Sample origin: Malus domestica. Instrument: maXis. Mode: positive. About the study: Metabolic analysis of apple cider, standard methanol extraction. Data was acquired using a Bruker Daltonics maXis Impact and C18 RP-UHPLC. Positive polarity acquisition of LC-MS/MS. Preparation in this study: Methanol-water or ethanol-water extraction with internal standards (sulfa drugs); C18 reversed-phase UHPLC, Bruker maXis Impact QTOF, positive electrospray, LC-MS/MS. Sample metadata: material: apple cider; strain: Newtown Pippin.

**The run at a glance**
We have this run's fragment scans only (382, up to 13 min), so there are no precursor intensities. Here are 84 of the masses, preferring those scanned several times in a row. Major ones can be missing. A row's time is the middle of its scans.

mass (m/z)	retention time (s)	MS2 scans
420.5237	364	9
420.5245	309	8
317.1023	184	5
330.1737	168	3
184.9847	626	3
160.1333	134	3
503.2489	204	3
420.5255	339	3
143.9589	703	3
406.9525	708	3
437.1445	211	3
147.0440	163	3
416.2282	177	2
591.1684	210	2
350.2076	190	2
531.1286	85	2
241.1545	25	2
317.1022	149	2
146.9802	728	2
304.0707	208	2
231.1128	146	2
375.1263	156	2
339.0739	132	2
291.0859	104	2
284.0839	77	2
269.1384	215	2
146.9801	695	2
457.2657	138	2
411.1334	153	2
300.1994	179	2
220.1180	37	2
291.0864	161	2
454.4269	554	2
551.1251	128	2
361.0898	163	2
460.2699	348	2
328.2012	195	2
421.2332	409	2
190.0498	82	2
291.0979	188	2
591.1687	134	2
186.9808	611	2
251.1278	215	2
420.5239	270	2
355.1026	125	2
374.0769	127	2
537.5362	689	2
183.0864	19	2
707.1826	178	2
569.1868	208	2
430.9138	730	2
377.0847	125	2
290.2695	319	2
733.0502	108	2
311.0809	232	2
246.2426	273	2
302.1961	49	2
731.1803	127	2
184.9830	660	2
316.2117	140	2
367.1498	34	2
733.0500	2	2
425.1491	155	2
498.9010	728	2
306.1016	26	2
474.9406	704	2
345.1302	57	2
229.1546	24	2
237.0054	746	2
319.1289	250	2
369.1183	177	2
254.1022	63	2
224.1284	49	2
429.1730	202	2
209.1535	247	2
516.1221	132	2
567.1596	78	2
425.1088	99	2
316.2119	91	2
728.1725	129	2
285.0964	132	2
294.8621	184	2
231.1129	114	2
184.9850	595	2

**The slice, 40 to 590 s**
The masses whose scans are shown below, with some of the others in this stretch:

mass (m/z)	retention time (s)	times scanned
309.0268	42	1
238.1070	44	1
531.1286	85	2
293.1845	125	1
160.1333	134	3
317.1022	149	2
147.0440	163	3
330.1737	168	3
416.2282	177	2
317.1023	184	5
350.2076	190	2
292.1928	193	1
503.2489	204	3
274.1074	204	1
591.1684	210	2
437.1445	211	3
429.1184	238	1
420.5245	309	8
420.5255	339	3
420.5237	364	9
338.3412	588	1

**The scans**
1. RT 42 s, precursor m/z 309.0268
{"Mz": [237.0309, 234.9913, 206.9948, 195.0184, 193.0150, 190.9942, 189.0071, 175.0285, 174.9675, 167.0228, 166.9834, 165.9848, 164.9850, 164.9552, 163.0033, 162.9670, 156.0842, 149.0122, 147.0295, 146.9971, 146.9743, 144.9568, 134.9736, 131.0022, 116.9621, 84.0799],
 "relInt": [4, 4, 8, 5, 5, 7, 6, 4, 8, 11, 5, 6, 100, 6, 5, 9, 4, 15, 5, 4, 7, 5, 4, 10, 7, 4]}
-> Likely metal adduct ion. (p = 0.59)

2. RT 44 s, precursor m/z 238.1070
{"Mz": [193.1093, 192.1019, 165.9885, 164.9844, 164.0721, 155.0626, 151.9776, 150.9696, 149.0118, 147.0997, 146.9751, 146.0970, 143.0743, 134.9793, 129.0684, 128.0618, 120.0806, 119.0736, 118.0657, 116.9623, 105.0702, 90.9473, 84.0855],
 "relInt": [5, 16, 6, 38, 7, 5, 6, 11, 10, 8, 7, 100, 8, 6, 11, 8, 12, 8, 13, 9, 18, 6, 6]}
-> Tentatively 1-carboxyethylphenylalanine, CC(NC(Cc1ccccc1)C(=O)O)C(=O)O or a related isomer (C12H15NO4, [M+H]+). (p = 0.60). Likely class: Carboxylic acids and derivatives. A better scan would help confirm this.
Ranked candidates for C12H15NO4 [M+H]+: 1-carboxyethylphenylalanine, CC(NC(Cc1ccccc1)C(=O)O)C(=O)O 0.25 | other 0.75
Annotated peaks: 105.0702 C8H9+ (loss of C4H7NO4) | 118.0657 C8H8N+ (loss of C4H8O4) | 120.0806 C8H10N+ (loss of C4H6O4) | 146.0970 C10H12N+ (loss of C2H4O4) | 192.1019 C11H14NO2+ (loss of CH2O2)

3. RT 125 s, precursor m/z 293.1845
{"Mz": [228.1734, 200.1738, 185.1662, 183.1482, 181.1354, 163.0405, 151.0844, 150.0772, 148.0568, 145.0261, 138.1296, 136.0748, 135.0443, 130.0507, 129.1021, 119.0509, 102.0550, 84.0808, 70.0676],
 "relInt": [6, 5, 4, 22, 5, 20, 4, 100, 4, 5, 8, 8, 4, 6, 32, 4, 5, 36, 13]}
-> Small ions: 150.0772 C6H8N5+, 129.1021 C6H13N2O+, 102.0550 C4H8NO2+, 84.0808 C5H10N+.

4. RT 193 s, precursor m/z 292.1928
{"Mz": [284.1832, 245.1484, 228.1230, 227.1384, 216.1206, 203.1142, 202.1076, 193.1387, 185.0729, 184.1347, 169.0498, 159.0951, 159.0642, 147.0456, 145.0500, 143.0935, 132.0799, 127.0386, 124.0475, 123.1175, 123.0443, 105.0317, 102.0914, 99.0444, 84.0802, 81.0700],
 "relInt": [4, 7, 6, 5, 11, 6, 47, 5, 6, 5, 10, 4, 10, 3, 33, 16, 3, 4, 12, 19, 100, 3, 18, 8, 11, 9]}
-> Small ions: 123.0443 C7H7O2+, 102.0914 C5H12NO+, 99.0444 C5H7O2+, 84.0802 C5H10N+, 81.0700 C6H9+.

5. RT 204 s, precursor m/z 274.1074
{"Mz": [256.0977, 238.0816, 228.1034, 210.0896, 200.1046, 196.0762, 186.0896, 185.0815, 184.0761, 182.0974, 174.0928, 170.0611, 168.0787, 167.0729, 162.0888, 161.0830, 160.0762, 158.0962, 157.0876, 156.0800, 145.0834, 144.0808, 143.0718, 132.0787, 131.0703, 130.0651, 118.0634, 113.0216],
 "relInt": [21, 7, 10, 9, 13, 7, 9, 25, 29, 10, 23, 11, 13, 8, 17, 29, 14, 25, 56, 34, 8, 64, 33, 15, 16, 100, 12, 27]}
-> Ion C15H16NO4+, likely [M+H]+ of C15H15NO4; structure open. (p = 0.76). Likely class: Indoles and derivatives.
Annotated peaks: 130.0651 C9H8N+ (loss of C6H8O4) | 144.0808 C10H10N+ (loss of C5H6O4) | 156.0800 C11H10N+ (loss of C4H6O4) | 157.0876 C11H11N+• | 158.0962 C11H12N+ (loss of C4H4O4) | 160.0762 C10H10NO+ (loss of C5H6O3) | 161.0830 C10H11NO+• | 168.0787 C9H12O3+• | 184.0761 C12H10NO+ (loss of C3H6O3) | 185.0815 C9H13O4+ (loss of C6H3N) | 196.0762 C13H10NO+ (loss of C2H6O3)

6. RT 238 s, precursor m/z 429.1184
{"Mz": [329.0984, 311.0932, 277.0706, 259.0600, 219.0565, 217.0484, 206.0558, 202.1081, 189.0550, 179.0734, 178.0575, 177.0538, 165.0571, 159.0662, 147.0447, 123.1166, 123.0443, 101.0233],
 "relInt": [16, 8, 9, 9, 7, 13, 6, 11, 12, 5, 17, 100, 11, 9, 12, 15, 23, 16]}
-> Small ions: 159.0662 C8H7N4+, 123.1166 C9H15+, 123.0443 C7H7O2+, 101.0233 C4H5O3+. Candidate ion formulas, none certain: C15H21N6O7S+ 0.40.

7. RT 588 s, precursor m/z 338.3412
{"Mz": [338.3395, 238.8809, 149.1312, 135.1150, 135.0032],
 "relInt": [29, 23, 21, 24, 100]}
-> Best ion formula, uncertain: C22H44NO+. Much of the strong signal is not assigned to this ion.

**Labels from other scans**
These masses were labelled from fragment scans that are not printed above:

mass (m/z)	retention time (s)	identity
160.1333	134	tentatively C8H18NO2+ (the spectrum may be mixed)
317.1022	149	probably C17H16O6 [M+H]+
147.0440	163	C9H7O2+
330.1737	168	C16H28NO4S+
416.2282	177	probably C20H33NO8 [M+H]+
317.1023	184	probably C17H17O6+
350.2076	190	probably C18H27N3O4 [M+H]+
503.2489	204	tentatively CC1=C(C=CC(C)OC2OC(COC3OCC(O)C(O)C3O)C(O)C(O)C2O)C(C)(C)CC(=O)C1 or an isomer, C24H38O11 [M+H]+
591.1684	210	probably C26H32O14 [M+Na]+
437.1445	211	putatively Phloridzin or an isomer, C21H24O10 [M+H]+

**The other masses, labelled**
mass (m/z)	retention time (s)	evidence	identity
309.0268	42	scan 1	probably a metal adduct ion
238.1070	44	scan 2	tentatively 1-carboxyethylphenylalanine or an isomer, C12H15NO4 [M+H]+
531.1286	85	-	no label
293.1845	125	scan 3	no label
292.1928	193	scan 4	no label
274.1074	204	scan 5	probably C15H15NO4 [M+H]+
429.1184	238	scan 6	no label
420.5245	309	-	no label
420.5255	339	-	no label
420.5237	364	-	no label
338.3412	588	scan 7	tentatively C22H44NO+ (the spectrum may be mixed)